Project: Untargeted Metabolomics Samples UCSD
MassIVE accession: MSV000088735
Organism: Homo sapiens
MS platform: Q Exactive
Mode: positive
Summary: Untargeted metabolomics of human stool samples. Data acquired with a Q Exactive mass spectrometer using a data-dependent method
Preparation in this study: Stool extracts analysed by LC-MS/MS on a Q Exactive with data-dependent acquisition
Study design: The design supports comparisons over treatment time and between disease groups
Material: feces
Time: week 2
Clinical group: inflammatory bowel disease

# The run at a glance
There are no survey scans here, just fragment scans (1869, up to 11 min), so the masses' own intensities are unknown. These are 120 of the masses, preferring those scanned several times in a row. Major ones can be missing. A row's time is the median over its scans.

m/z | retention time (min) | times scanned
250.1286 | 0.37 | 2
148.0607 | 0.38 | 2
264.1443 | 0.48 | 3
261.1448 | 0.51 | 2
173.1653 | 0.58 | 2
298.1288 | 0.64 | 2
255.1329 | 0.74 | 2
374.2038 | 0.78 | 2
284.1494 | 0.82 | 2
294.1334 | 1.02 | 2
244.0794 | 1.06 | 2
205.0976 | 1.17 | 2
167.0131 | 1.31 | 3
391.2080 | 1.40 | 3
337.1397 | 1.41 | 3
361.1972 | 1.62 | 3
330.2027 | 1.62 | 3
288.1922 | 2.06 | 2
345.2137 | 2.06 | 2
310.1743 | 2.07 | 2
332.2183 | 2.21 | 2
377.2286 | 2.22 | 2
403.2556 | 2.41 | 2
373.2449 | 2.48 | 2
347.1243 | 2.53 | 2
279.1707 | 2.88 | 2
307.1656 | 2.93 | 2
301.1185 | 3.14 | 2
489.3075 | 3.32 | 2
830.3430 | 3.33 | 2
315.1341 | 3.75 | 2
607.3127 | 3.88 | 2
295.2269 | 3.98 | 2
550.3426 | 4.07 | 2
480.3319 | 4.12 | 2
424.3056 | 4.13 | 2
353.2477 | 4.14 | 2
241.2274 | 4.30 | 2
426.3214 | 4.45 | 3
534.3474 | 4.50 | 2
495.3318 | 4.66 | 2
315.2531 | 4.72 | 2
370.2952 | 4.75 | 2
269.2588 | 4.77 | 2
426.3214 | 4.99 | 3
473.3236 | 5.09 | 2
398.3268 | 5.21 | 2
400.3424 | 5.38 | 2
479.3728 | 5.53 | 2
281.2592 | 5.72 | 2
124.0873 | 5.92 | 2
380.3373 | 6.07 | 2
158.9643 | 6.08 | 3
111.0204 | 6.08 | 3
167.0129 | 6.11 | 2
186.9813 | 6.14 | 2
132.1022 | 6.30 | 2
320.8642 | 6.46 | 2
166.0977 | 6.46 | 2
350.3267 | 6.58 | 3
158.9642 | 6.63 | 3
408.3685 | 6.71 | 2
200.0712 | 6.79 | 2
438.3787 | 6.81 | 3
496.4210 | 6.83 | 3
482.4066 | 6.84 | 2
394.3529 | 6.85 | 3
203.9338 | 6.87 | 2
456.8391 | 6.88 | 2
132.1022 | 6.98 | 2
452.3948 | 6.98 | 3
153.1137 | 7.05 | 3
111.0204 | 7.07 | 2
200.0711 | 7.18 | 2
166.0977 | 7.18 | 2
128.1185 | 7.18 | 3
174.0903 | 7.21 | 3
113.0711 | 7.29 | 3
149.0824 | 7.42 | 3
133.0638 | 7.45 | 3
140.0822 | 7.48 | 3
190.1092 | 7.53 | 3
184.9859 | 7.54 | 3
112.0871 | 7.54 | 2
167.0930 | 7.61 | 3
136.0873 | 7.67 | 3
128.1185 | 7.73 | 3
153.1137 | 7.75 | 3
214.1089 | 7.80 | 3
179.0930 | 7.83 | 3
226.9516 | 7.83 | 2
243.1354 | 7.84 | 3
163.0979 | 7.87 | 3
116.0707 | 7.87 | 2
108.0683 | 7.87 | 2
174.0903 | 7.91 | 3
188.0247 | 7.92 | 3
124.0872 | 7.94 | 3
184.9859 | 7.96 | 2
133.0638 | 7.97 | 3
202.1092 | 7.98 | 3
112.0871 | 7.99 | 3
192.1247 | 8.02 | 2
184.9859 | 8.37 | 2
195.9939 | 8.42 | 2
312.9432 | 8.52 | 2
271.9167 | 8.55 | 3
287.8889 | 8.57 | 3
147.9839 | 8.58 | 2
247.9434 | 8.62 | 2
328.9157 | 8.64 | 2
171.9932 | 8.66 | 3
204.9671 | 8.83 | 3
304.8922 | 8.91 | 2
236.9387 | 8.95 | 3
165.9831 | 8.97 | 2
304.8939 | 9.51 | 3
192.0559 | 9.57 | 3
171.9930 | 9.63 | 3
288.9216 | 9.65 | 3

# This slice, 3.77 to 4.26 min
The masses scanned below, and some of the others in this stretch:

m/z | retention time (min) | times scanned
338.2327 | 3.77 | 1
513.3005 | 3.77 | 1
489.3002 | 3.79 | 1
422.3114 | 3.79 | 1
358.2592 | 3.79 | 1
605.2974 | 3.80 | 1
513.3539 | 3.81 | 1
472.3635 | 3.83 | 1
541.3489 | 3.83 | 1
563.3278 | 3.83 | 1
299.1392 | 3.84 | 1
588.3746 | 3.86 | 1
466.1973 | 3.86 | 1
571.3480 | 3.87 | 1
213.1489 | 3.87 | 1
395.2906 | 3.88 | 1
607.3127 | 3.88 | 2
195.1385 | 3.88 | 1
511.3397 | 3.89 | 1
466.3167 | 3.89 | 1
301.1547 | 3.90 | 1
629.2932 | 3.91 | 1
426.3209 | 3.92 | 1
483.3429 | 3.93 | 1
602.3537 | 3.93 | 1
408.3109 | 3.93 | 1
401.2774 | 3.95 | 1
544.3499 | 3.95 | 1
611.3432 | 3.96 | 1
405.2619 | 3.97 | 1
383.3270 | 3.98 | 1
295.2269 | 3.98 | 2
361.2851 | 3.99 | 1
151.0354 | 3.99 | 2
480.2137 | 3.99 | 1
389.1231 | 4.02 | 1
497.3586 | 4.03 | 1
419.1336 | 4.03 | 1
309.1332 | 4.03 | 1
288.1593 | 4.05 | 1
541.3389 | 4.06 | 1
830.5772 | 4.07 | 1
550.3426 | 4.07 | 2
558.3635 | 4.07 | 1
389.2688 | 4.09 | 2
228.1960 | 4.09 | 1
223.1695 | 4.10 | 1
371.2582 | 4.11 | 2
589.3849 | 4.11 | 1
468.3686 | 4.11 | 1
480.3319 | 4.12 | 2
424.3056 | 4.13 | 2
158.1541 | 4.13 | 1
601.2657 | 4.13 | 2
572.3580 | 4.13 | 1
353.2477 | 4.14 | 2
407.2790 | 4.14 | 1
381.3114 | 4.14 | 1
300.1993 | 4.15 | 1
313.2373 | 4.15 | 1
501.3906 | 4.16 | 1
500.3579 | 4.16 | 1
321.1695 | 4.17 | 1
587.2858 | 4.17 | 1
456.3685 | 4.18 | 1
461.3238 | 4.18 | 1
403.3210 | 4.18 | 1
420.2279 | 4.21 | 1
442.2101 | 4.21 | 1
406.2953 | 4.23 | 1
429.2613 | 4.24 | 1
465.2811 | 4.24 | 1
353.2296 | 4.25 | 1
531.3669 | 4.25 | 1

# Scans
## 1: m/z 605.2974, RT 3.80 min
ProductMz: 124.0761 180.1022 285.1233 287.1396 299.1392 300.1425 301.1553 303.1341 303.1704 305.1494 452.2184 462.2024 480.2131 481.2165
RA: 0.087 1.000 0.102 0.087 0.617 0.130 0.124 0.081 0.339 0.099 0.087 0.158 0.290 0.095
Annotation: C33H41N4O7+; most likely C33H40N4O7 as [M+H]+. No structure assigned. Estimated probability 0.93.
Peaks: 480.2131 C26H30N3O6+; 462.2024 C26H28N3O5+; 452.2184 C25H30N3O5+; 305.1494 C16H21N2O4+; 303.1704 C17H23N2O3+; 303.1341 C16H19N2O4+; 301.1553 C17H21N2O3+; 299.1392 C17H19N2O3+; 287.1396 C16H19N2O3+; 285.1233 C16H17N2O3+; 180.1022 C10H14NO2+; 124.0761 C7H10NO+

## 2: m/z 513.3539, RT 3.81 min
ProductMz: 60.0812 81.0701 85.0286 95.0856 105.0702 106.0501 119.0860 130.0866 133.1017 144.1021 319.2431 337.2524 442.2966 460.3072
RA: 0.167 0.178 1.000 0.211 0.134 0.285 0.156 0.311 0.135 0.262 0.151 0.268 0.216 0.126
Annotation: C27H49N2O7+; most likely C27H45NO7 as [M+NH4]+. No structure assigned. Estimated probability 0.97.
Peaks: 460.3072 C27H42NO5+ (2 H2O + NH3 lost); 442.2966 C27H40NO4+; 337.2524 C24H33O+; 319.2431 C24H31+; 144.1021 C7H14NO2+; 133.1017 C10H13+; 130.0866 C6H12NO2+; 119.0860 C9H11+; 106.0501 C3H8NO3+; 105.0702 C8H9+; 95.0856 C7H11+; 85.0286 C4H5O2+; 81.0701 C6H9+; 60.0812 C3H10N+

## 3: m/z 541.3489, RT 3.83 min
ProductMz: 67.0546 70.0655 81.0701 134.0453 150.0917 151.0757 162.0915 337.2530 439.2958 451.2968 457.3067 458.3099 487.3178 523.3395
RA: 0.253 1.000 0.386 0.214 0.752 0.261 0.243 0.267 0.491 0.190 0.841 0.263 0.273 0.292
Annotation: Ion formula probably C28H49N2O8+. Estimated probability 0.59.
Peaks: 523.3395 C28H47N2O7+ (H2O lost); 487.3178 C28H43N2O5+ (3 H2O lost); 457.3067 C27H41N2O4+; 451.2968 C28H39N2O3+; 439.2958 C27H39N2O3+; 162.0915 C10H12NO+; 151.0757 C9H11O2+; 150.0917 C9H12NO+; 134.0453 C4H8NO4+; 81.0701 C6H9+; 70.0655 C4H8N+; 67.0546 C5H7+

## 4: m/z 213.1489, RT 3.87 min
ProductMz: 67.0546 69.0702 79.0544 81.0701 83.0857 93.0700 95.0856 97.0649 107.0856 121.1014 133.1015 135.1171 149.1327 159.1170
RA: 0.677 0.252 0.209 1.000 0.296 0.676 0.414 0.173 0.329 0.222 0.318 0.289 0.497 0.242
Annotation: Composition C12H21O3+; not identified further. Estimated probability 1.00.
Peaks: 159.1170 C12H15+ (3 H2O lost); 149.1327 C11H17+ (CH2O2 + H2O lost); 135.1171 C10H15+ (C2H6O3 lost); 133.1015 C10H13+; 121.1014 C9H13+ (C3H8O3 lost); 107.0856 C8H11+; 97.0649 C6H9O+; 95.0856 C7H11+; 93.0700 C7H9+; 83.0857 C6H11+; 81.0701 C6H9+; 79.0544 C6H7+; 69.0702 C5H9+; 67.0546 C5H7+

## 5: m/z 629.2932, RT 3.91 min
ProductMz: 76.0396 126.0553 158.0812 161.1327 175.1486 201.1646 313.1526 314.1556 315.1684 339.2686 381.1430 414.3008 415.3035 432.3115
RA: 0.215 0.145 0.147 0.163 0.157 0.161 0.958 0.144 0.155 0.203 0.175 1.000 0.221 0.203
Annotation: Ion formula probably C33H42N4NaO7+. This scan alone may not settle the call. Estimated probability 0.71.
Peaks: 381.1430 C19H22N2NaO5+; 339.2686 C24H35O+; 315.1684 C16H24N2NaO3+; 201.1646 C15H21+; 175.1486 C13H19+; 161.1327 C12H17+; 158.0812 C7H12NO3+; 126.0553 C6H8NO2+; 76.0396 C2H6NO2+

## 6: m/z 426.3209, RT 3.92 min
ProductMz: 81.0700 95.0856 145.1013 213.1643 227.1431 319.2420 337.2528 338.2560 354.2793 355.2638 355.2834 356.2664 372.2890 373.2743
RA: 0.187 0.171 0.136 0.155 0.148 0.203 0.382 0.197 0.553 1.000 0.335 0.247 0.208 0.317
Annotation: Composition C24H44NO5+; not identified further. Estimated probability 1.00.
Peaks: 373.2743 C24H37O3+ (2 H2O + NH3 lost); 372.2890 C24H38NO2+ (3 H2O lost); 355.2834 C21H39O4+ (C3H5NO lost); 355.2638 C24H35O2+; 354.2793 C24H36NO+; 337.2528 C24H33O+; 227.1431 C16H19O+; 213.1643 C16H21+; 145.1013 C11H13+; 95.0856 C7H11+; 81.0700 C6H9+

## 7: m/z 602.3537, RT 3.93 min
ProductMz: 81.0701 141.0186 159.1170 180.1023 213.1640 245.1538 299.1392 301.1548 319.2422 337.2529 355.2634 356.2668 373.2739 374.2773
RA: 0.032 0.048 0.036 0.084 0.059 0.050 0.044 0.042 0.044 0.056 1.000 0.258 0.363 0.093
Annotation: Composition C30H52NO11+; not identified further. Much of the strong signal is not assigned to this ion.

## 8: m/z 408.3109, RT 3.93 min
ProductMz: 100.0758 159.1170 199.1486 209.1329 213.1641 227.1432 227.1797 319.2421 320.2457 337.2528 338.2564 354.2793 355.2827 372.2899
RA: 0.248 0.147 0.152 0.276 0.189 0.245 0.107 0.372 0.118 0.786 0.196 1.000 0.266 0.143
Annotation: Level 3: related to the [M+H]+ ion of glycocholic acid, CC(CCC(=O)NCC(=O)O)C1CCC2C3C(O)CC4CC(O)CCC4(C)C3CC(O)C12C, with -C2H2O2 (-58.0055 Da). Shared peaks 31, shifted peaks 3. Likely C24H41NO4, observed as [M+H]+. Treat the relationship as a lead only.
Peaks: 372.2899 C24H38NO2+ (2 H2O lost); 354.2793 C24H36NO+ (3 H2O lost); 337.2528 C24H33O+; 319.2421 C24H31+; 213.1641 C16H21+; 209.1329 C16H17+; 199.1486 C15H19+; 159.1170 C12H15+; 100.0758 C5H10NO+

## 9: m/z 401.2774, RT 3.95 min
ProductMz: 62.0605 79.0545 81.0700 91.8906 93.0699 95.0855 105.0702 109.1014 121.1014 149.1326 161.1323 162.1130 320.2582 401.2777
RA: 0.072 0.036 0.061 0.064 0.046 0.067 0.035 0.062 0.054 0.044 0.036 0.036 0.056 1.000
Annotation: Ion formula probably C22H38N2NaO3+. This scan alone may not settle the call. Estimated probability 0.90.
Possible structures for C22H38N2O3 [M+Na]+ (probability): CC(=O)NC1CCC2(C)CCC(C(C)C(=O)NC3CCCC3)C(O)C2C1C: 15%; CC(=O)NC1CCC2(C)CCC(C(C)C(=O)N3CCCCC3)C(O)C2C1C: 9%; CC(C)NC(=O)C(C)C1CCC2(C)CCC(NC(=O)C3CC3)C(C)C2C1O: 8%; CC1(C)CC2(CC(C)(C)N1)OC1(C=CCC(O)CCCCCCC1)NC2=O (in silico): 8%; something else: 60%
Peaks: 401.2777 C22H38N2NaO3+ (precursor); 320.2582 C20H34NO2+ (C2H4NNaO lost); 162.1130 C7H16NO3+; 161.1323 C12H17+; 149.1326 C11H17+; 121.1014 C9H13+; 109.1014 C8H13+; 105.0702 C8H9+; 95.0855 C7H11+; 93.0699 C7H9+; 81.0700 C6H9+; 79.0545 C6H7+; 62.0605 C2H8NO+

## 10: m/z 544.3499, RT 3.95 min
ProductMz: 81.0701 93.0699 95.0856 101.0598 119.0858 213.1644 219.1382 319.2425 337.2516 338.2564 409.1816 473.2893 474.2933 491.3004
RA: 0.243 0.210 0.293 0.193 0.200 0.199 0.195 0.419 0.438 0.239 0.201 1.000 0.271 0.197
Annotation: By mass alone: 119.0858 C9H11+, 101.0598 C5H9O2+, 95.0856 C7H11+, 93.0699 C7H9+, 81.0701 C6H9+.

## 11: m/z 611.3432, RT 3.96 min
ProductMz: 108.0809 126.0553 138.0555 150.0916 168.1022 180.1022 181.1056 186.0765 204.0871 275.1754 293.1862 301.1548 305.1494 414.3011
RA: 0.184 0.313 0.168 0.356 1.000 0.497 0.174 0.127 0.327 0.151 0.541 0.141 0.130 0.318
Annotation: C33H47N4O7+; most likely C33H46N4O7 as [M+H]+. No structure assigned. This scan alone may not settle the call. Estimated probability 0.76.
Peaks: 414.3011 C26H40NO3+; 305.1494 C16H21N2O4+; 301.1548 C17H21N2O3+; 293.1862 C16H25N2O3+; 275.1754 C16H23N2O2+; 204.0871 C8H14NO5+; 186.0765 C8H12NO4+; 180.1022 C10H14NO2+; 168.1022 C9H14NO2+; 150.0916 C9H12NO+; 138.0555 C7H8NO2+; 126.0553 C6H8NO2+; 108.0809 C7H10N+

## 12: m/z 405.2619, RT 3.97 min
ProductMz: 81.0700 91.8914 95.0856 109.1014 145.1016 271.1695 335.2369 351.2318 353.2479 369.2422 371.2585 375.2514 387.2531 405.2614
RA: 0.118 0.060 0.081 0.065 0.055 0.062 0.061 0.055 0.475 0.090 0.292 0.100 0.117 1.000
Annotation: Ion formula probably C22H38NaO5+.

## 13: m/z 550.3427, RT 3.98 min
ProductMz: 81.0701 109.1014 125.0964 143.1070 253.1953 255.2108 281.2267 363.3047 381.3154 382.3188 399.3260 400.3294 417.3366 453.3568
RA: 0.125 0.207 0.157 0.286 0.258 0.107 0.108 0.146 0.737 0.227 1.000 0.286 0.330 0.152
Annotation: Composition C27H52NO8S+; not identified further.

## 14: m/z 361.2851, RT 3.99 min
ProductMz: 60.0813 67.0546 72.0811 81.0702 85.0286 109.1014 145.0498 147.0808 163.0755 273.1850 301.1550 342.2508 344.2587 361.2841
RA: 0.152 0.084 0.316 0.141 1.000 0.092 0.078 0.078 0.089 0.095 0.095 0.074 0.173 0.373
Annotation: Composition C22H37N2O2+; not identified further. Estimated probability 0.92.
Peaks: 361.2841 C22H37N2O2+ (precursor); 344.2587 C22H34NO2+ (NH3 lost); 273.1850 C18H25O2+ (C4H12N2 lost); 163.0755 C10H11O2+; 147.0808 C10H11O+; 109.1014 C8H13+; 85.0286 C4H5O2+; 81.0702 C6H9+; 72.0811 C4H10N+; 67.0546 C5H7+; 60.0813 C3H10N+

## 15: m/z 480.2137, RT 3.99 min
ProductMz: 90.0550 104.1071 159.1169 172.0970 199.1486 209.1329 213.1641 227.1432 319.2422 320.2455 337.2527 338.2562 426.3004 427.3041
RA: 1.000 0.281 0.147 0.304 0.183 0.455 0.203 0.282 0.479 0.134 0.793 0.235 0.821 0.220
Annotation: By mass alone: 172.0970 C8H14NO3+, 159.1169 C12H15+, 104.1071 C5H14NO+, 90.0550 C3H8NO2+. Possible markers: 104.1071 (choline).

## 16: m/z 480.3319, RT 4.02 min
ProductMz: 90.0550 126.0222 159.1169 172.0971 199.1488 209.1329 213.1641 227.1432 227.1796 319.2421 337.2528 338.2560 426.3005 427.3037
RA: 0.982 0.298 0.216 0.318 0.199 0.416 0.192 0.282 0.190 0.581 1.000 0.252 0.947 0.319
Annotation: Tentative: Ala-CA (C27H45NO6, [M+H]+), CC(NC(=O)CCC(C)C1CCC2C3C(O)CC4CC(O)CCC4(C)C3CC(O)C12C)C(=O)O, or a close isomer. Ambiguous: Ala-aMCA (CC(NC(=O)CCC(C)C1CCC2C3C(O)C(O)C4CC(O)CCC4(C)C3CCC12C)C(=O)O) fits too.
Peaks: 426.3005 C27H40NO3+ (3 H2O lost); 337.2528 C24H33O+; 319.2421 C24H31+; 227.1796 C17H23+; 227.1432 C16H19O+; 213.1641 C16H21+; 209.1329 C16H17+; 199.1488 C15H19+; 172.0971 C8H14NO3+; 159.1169 C12H15+; 90.0550 C3H8NO2+

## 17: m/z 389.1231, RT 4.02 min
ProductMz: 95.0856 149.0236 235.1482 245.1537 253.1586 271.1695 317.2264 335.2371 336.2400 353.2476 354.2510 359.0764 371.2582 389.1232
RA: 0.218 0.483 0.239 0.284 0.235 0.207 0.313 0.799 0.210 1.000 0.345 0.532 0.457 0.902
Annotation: C20H21O8+; most likely C20H20O8 as [M+H]+. No structure assigned. This scan alone may not settle the call. Estimated probability 0.91.
Peaks: 389.1232 C20H21O8+ (precursor); 359.0764 C18H15O8+ (C2H6 lost); 149.0236 C8H5O3+; 95.0856 C7H11+

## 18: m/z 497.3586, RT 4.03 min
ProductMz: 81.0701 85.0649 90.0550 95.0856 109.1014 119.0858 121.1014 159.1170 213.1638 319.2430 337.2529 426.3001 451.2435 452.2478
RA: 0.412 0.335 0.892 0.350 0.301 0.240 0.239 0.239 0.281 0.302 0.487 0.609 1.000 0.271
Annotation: Composition C27H49N2O6+; not identified further. Estimated probability 1.00.
Peaks: 426.3001 C27H40NO3+; 337.2529 C24H33O+; 319.2430 C24H31+; 213.1638 C16H21+; 159.1170 C12H15+; 121.1014 C9H13+; 119.0858 C9H11+; 109.1014 C8H13+; 95.0856 C7H11+; 90.0550 C3H8NO2+; 85.0649 C5H9O+; 81.0701 C6H9+

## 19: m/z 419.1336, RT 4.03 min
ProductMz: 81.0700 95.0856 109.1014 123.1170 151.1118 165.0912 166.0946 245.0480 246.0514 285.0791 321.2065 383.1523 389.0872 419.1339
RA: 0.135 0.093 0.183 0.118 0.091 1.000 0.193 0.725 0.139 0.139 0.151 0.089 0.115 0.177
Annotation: By mass alone: 151.1118 C10H15O+, 123.1170 C9H15+, 109.1014 C8H13+, 95.0856 C7H11+, 81.0700 C6H9+.

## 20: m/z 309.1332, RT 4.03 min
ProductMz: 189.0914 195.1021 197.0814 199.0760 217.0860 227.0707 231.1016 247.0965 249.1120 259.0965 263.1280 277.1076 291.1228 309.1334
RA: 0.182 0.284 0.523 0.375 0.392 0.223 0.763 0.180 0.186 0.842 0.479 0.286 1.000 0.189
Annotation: C16H21O6+; most likely C16H20O6 as [M+H]+. No structure assigned. Estimated probability 0.94. Likely class: Prenol lipids.
Peaks: 309.1334 C16H21O6+ (precursor); 291.1228 C16H19O5+ (H2O lost); 277.1076 C15H17O5+ (CH4O lost); 263.1280 C15H19O4+ (CH2O2 lost); 259.0965 C15H15O4+; 249.1120 C14H17O4+ (C2H4O2 lost); 247.0965 C14H15O4+ (C2H6O2 lost); 231.1016 C14H15O3+ (C2H6O3 lost); 227.0707 C14H11O3+; 217.0860 C13H13O3+ (C3H8O3 lost); 199.0760 C13H11O2+; 197.0814 C10H13O4+; 195.1021 C11H15O3+; 189.0914 C12H13O2+

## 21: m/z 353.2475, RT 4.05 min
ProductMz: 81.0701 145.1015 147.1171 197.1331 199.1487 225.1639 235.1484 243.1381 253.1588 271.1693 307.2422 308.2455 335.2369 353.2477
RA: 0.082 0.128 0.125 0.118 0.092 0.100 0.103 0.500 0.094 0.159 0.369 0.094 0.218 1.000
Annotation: Composition C24H33O2+; not identified further. Estimated probability 1.00. Likely class: Steroids and steroid derivatives. Possibly formed in the source.
Peaks: 353.2477 C24H33O2+ (precursor); 335.2369 C24H31O+ (H2O lost); 307.2422 C23H31+ (CH2O2 lost); 271.1693 C18H23O2+ (C6H10 lost); 253.1588 C18H21O+; 243.1381 C16H19O2+; 235.1484 C18H19+; 225.1639 C17H21+; 199.1487 C15H19+; 197.1331 C15H17+; 147.1171 C11H15+; 145.1015 C11H13+; 81.0701 C6H9+

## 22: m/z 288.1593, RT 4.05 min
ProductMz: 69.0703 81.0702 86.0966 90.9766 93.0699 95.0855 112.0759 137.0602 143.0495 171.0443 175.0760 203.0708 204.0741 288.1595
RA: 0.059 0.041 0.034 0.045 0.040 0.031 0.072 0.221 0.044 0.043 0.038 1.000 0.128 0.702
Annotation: Composition C17H22NO3+; not identified further. Estimated probability 1.00. Likely class: Phenols.
Peaks: 288.1595 C17H22NO3+ (precursor); 203.0708 C12H11O3+ (C5H11N lost); 171.0443 C11H7O2+; 143.0495 C10H7O+; 137.0602 C8H9O2+; 112.0759 C6H10NO+; 81.0702 C6H9+; 69.0703 C5H9+

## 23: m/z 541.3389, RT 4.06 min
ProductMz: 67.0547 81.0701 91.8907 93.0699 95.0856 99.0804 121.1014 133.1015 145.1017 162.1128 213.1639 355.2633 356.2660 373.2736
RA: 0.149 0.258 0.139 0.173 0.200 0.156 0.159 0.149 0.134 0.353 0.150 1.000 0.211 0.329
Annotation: Ion formula probably C29H49O9+. This ion alone may not settle the call. Estimated probability 0.76.
Peaks: 373.2736 C24H37O3+; 213.1639 C16H21+; 145.1017 C11H13+; 133.1015 C10H13+; 121.1014 C9H13+; 99.0804 C6H11O+; 95.0856 C7H11+; 93.0699 C7H9+; 81.0701 C6H9+; 67.0547 C5H7+

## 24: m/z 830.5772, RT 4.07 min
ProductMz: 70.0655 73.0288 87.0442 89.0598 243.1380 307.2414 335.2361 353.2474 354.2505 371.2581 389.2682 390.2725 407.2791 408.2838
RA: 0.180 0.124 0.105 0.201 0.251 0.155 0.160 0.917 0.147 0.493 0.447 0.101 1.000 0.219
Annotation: [2M+NH4]+ of C24H38O5; a weak lead is 3-alpha-7-beta-12-keto, CC(CCC(=O)O)C1CCC2C3C(O)CC4CC(O)CCC4(C)C3CC(=O)C12C or something close to it. This ion alone may not settle the call. Estimated probability 0.56.
Peaks: 407.2791 C24H39O5+; 389.2682 C24H37O4+; 371.2581 C24H35O3+; 353.2474 C24H33O2+; 307.2414 C23H31+; 243.1380 C16H19O2+; 87.0442 C4H7O2+; 73.0288 C3H5O2+; 70.0655 C4H8N+

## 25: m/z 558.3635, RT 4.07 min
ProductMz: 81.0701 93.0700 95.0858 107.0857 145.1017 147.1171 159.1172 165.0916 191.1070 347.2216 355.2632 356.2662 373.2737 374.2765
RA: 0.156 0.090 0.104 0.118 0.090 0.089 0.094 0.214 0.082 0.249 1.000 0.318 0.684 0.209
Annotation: C29H52NO9+; most likely C29H48O9 as [M+NH4]+. No structure assigned. Much of the strong signal is not assigned to this ion.

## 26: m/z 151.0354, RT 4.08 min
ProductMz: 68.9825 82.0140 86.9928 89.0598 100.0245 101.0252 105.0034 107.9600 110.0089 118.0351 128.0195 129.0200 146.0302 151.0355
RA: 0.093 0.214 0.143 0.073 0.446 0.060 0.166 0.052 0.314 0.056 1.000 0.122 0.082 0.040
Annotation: Reads as magnesium adduct ion (MgC5H7N2O2+). Estimated probability 0.79.

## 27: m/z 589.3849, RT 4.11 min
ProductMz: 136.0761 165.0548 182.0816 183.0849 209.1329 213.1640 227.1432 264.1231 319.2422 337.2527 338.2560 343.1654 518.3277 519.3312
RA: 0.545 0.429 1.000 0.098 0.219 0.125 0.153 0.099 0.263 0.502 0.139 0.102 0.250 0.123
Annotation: Formula C33H49NO7, ion [M+NH4]+. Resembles Tyr-CA (CC(CCC(=O)NC(Cc1ccc(O)cc1)C(=O)O)C1CCC2C3C(O)CC4CC(O)CCC4(C)C3CC(O)C12C) but not peak for peak; possibly an isomer.
Peaks: 337.2527 C24H33O+; 319.2422 C24H31+; 264.1231 C14H18NO4+; 227.1432 C16H19O+; 213.1640 C16H21+; 209.1329 C16H17+; 182.0816 C9H12NO3+; 165.0548 C9H9O3+; 136.0761 C8H10NO+

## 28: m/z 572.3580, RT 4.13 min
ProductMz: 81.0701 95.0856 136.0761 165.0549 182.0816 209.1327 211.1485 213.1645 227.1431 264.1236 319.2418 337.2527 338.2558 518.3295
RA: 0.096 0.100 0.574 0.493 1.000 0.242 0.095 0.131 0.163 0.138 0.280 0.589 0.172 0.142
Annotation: Appears at about the same time as scan 27, and together they fit one molecule, C33H49NO7, as [M+NH4]+ there and [M+H]+ here. C33H49NO7, seen as [M+H]+. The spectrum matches Tyr-CA, CC(CCC(=O)NC(Cc1ccc(O)cc1)C(=O)O)C1CCC2C3C(O)CC4CC(O)CCC4(C)C3CC(O)C12C (MSI level 2). Alternative with the same formula: Tyr-aMCA (CC(CCC(=O)NC(Cc1ccc(O)cc1)C(=O)O)C1CCC2C3C(O)C(O)C4CC(O)CCC4(C)C3CCC12C).
Peaks: 518.3295 C33H44NO4+ (3 H2O lost); 337.2527 C24H33O+; 319.2418 C24H31+; 264.1236 C14H18NO4+; 227.1431 C16H19O+; 213.1645 C16H21+; 211.1485 C16H19+; 209.1327 C16H17+; 182.0816 C9H12NO3+; 165.0549 C9H9O3+; 136.0761 C8H10NO+

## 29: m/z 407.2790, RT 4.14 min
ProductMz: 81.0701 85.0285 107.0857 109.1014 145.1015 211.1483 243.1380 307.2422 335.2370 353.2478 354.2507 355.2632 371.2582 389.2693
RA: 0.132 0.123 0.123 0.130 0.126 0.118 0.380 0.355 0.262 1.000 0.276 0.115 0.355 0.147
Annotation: Appears at about the same time as scan 24, and the two masses fit one molecule, C24H38O5, as [2M+NH4]+ there and [M+H]+ here. [M+H]+ of C24H38O5. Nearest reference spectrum 3-alpha-7-beta-12-keto, CC(CCC(=O)O)C1CCC2C3C(O)CC4CC(O)CCC4(C)C3CC(=O)C12C; the fit is partial, so an isomer is as likely.
Peaks: 389.2693 C24H37O4+ (H2O lost); 371.2582 C24H35O3+ (2 H2O lost); 353.2478 C24H33O2+ (3 H2O lost); 335.2370 C24H31O+; 307.2422 C23H31+; 211.1483 C16H19+; 145.1015 C11H13+; 109.1014 C8H13+; 107.0857 C8H11+; 81.0701 C6H9+

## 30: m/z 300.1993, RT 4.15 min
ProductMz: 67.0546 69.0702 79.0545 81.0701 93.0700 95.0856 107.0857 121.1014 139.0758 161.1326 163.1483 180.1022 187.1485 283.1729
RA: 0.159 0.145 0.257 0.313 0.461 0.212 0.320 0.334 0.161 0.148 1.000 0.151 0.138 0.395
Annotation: Composition C16H30NO2S+; not identified further. Estimated probability 0.93.
Peaks: 283.1729 C16H27O2S+ (NH3 lost); 187.1485 C14H19+; 180.1022 C10H14NO2+; 163.1483 C12H19+; 161.1326 C12H17+; 139.0758 C8H11O2+; 121.1014 C9H13+; 107.0857 C8H11+; 95.0856 C7H11+; 93.0700 C7H9+; 81.0701 C6H9+; 79.0545 C6H7+; 69.0702 C5H9+; 67.0546 C5H7+

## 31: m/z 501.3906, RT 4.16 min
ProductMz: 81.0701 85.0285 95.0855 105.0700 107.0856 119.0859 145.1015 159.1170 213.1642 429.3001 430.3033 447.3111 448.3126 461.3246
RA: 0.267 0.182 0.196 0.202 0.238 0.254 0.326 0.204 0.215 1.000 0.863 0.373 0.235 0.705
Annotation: By mass alone: 159.1170 C12H15+, 145.1015 C11H13+, 119.0859 C9H11+, 107.0856 C8H11+, 105.0700 C8H9+, 95.0855 C7H11+, 85.0285 C4H5O2+, 81.0701 C6H9+.

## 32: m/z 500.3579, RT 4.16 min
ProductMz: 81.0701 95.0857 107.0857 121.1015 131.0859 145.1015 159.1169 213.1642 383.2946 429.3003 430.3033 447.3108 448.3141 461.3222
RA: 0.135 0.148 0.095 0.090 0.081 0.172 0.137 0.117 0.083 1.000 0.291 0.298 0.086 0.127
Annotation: Level 3: related to the [M+NH4]+ ion of trihydroxycholestanoic acid, CC(CCCC(C)C1CCC2C3C(O)CC4CC(O)CCC4(C)C3CC(O)C12C)C(=O)O, with +O2 (+31.9898 Da). (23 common, 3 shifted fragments) Ion C27H50NO7+, neutral C27H46O7. Treat the relationship as a lead only.
Peaks: 447.3108 C27H43O5+ (2 H2O + NH3 lost); 429.3003 C27H41O4+; 213.1642 C16H21+; 159.1169 C12H15+; 145.1015 C11H13+; 131.0859 C10H11+; 121.1015 C9H13+; 107.0857 C8H11+; 95.0857 C7H11+; 81.0701 C6H9+

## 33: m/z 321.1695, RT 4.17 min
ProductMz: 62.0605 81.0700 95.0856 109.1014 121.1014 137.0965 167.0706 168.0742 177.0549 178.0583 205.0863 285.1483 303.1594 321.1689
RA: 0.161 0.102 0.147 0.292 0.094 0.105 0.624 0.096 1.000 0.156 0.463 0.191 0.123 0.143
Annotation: Composition C18H25O5+; not identified further. Estimated probability 0.99.
Peaks: 321.1689 C18H25O5+ (precursor); 303.1594 C18H23O4+ (H2O lost); 285.1483 C18H21O3+ (2 H2O lost); 205.0863 C12H13O3+; 177.0549 C10H9O3+; 167.0706 C9H11O3+; 137.0965 C9H13O+; 121.1014 C9H13+; 109.1014 C8H13+; 95.0856 C7H11+; 81.0700 C6H9+

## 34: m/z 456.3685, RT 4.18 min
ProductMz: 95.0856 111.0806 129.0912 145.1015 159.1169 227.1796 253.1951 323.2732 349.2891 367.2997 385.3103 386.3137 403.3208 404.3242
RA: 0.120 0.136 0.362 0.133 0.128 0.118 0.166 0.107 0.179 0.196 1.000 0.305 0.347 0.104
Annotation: [M+NH4]+ of C26H46O5; a weak lead is CC(O)C(O)CCC(C)C1CCC2C3C(O)CC4CC(O)CCC4(C)C3CC(O)C12C or something close to it. Estimated probability 0.52. Likely class: Steroids and steroid derivatives.
Possible structures for C26H46O5 [M+NH4]+ (probability): CC(O)C(O)CCC(C)C1CCC2C3C(O)CC4CC(O)CCC4(C)C3CC(O)C12C: 22%; CC(CCC(O)CCO)C1CCC2C3C(O)CC4CC(O)CCC4(C)C3CC(O)C12C: 13%; something else: 65%
Peaks: 403.3208 C26H43O3+ (2 H2O + NH3 lost); 385.3103 C26H41O2+; 367.2997 C26H39O+; 323.2732 C24H35+; 227.1796 C17H23+; 159.1169 C12H15+; 145.1015 C11H13+; 129.0912 C7H13O2+; 111.0806 C7H11O+; 95.0856 C7H11+

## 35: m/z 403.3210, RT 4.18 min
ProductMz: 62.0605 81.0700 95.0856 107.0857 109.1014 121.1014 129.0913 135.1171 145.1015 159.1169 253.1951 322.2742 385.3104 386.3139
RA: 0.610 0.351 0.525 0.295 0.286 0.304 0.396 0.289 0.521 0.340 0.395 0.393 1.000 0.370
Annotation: Appears at about the same time as scan 34, and together they fit one molecule, C26H46O5, as [M+NH4]+ there and [M+H-2H2O]+ here. The ion is then C26H43O3+.
Peaks: 385.3104 C26H41O2+ (H2O lost); 159.1169 C12H15+; 145.1015 C11H13+; 135.1171 C10H15+; 129.0913 C7H13O2+; 121.1014 C9H13+; 109.1014 C8H13+; 107.0857 C8H11+; 95.0856 C7H11+; 81.0700 C6H9+

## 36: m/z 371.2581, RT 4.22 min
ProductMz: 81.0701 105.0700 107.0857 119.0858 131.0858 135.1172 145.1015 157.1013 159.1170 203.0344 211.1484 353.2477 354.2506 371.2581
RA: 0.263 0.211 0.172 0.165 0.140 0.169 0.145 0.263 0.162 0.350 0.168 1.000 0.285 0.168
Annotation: Comes out with scan 24, and the two masses fit one molecule, C24H38O5, as [2M+NH4]+ there and [M+H-2H2O]+ here. That would make the ion C24H35O3+.
Peaks: 371.2581 C24H35O3+ (precursor); 353.2477 C24H33O2+ (H2O lost); 211.1484 C16H19+; 159.1170 C12H15+; 157.1013 C12H13+; 145.1015 C11H13+; 135.1172 C10H15+; 131.0858 C10H11+; 119.0858 C9H11+; 107.0857 C8H11+; 105.0700 C8H9+; 81.0701 C6H9+

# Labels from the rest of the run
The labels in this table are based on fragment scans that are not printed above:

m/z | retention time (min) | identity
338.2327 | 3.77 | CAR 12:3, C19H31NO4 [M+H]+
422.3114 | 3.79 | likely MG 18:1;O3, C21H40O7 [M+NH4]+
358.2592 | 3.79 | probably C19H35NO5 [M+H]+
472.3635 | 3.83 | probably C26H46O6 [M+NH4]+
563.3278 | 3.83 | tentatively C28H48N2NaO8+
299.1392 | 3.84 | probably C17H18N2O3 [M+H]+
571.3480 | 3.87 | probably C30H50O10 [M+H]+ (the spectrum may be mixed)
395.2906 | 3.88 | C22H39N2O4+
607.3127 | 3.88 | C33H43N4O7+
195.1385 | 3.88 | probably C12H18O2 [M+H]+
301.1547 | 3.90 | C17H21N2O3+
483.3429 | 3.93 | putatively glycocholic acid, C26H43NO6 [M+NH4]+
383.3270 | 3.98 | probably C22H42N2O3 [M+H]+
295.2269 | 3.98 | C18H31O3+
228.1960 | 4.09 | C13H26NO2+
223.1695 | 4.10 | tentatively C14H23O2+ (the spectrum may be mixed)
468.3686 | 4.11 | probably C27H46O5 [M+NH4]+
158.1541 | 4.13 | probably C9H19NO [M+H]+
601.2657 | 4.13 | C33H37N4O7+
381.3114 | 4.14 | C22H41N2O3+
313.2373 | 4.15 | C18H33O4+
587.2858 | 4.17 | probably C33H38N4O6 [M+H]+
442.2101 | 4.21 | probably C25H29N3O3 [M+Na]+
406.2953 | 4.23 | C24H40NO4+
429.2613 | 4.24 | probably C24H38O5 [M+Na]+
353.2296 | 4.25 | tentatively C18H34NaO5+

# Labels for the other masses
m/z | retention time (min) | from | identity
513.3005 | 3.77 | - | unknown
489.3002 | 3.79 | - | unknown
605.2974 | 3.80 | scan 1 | probably C33H40N4O7 [M+H]+
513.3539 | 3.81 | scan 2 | probably C27H45NO7 [M+NH4]+
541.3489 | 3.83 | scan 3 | tentatively C28H49N2O8+
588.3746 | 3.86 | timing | probably [M+NH4]+ of the molecule that gives 571.3480 (C30H50O10)
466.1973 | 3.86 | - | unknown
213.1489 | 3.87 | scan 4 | C12H21O3+
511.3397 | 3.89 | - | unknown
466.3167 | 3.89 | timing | probably [M+H]+ of the molecule that gives 483.3429 (putatively glycocholic acid)
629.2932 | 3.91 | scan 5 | tentatively C33H42N4NaO7+
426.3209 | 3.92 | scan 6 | C24H44NO5+
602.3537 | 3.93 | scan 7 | probably C30H52NO11+ (the spectrum may be mixed)
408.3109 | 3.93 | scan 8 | probably C24H41NO4 [M+H]+
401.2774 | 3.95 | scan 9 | tentatively C22H38N2NaO3+
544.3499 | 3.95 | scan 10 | unknown
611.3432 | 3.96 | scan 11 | probably C33H46N4O7 [M+H]+
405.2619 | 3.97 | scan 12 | tentatively C22H38NaO5+
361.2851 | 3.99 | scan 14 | C22H37N2O2+
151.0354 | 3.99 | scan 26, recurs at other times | probably a magnesium adduct ion (perhaps background, or a peak's tail)
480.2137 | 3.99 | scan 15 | unknown
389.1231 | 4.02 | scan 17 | probably C20H20O8 [M+H]+
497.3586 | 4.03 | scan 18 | C27H49N2O6+
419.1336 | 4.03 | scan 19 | unknown
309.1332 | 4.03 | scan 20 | probably C16H20O6 [M+H]+
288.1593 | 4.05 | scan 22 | C17H22NO3+
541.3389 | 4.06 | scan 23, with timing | probably [M+H]+ of the molecule that gives 558.3635 (C29H48O9)
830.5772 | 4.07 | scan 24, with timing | probably [2M+NH4]+ of the molecule that gives 407.2790 (tentatively 3-alpha-7-beta-12-keto or an isomer)
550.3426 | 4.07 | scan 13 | probably C27H52NO8S+
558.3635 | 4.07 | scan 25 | probably C29H48O9 [M+NH4]+ (the spectrum may be mixed)
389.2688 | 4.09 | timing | probably [M+H-H2O]+ of the molecule that gives 407.2790 (tentatively 3-alpha-7-beta-12-keto or an isomer)
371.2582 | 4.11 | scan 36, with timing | probably [M+H-2H2O]+ of the molecule that gives 407.2790 (tentatively 3-alpha-7-beta-12-keto or an isomer)
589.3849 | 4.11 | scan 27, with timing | probably [M+NH4]+ of the molecule that gives 572.3580 (putatively Tyr-CA or an isomer)
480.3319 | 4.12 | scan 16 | tentatively Ala-CA or an isomer, C27H45NO6 [M+H]+
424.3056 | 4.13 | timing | probably [M+NH4]+ of the molecule that gives 407.2790 (tentatively 3-alpha-7-beta-12-keto or an isomer)
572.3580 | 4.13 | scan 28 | putatively Tyr-CA or an isomer, C33H49NO7 [M+H]+
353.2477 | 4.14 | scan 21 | C24H33O2+
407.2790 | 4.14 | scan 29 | tentatively 3-alpha-7-beta-12-keto or an isomer, C24H38O5 [M+H]+
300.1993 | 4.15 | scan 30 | C16H30NO2S+
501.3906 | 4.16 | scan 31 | unknown
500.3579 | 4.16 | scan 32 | probably C27H46O7 [M+NH4]+
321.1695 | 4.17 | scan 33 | C18H25O5+
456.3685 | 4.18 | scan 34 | tentatively CC(O)C(O)CCC(C)C1CCC2C3C(O)CC4CC(O)CCC4(C)C3CC(O)C12C or an isomer, C26H46O5 [M+NH4]+
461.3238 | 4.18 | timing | probably [M+Na]+ of the molecule that gives 456.3685 (C26H46O5)
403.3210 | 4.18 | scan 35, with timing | probably [M+H-2H2O]+ of the molecule that gives 456.3685 (C26H46O5)
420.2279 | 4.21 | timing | probably [M+H]+ of the molecule that gives 442.2101 (C25H29N3O3)
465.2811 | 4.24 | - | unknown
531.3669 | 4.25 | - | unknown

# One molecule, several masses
- At 3.87 min, 2 masses probably come from one molecule, C30H50O10: 571.3480 [M+H]+ and 588.3746 [M+NH4]+.
- At 3.93 min, 2 masses probably come from one molecule, putatively glycocholic acid (C26H43NO6): 483.3429 [M+NH4]+ and 466.3167 [M+H]+.
- At 4.07 min, 2 masses probably come from one molecule, C29H48O9: 558.3635 [M+NH4]+ and 541.3389 [M+H]+.
- At 4.13 min, 2 masses probably come from one molecule, putatively Tyr-CA or an isomer (C33H49NO7): 572.3580 [M+H]+ and 589.3849 [M+NH4]+.
- At 4.14 min, 5 masses probably come from one molecule, tentatively 3-alpha-7-beta-12-keto or an isomer (C24H38O5): 407.2790 [M+H]+, 424.3056 [M+NH4]+, 389.2688 [M+H-H2O]+, 371.2582 [M+H-2H2O]+ and 830.5772 [2M+NH4]+.
- At 4.18 min, 3 masses probably come from one molecule, tentatively CC(O)C(O)CCC(C)C1CCC2C3C(O)CC4CC(O)CCC4(C)C3CC(O)C12C or an isomer (C26H46O5): 456.3685 [M+NH4]+, 461.3238 [M+Na]+ and 403.3210 [M+H-2H2O]+.
- At 4.21 min, 2 masses probably come from one molecule, C25H29N3O3: 442.2101 [M+Na]+ and 420.2279 [M+H]+.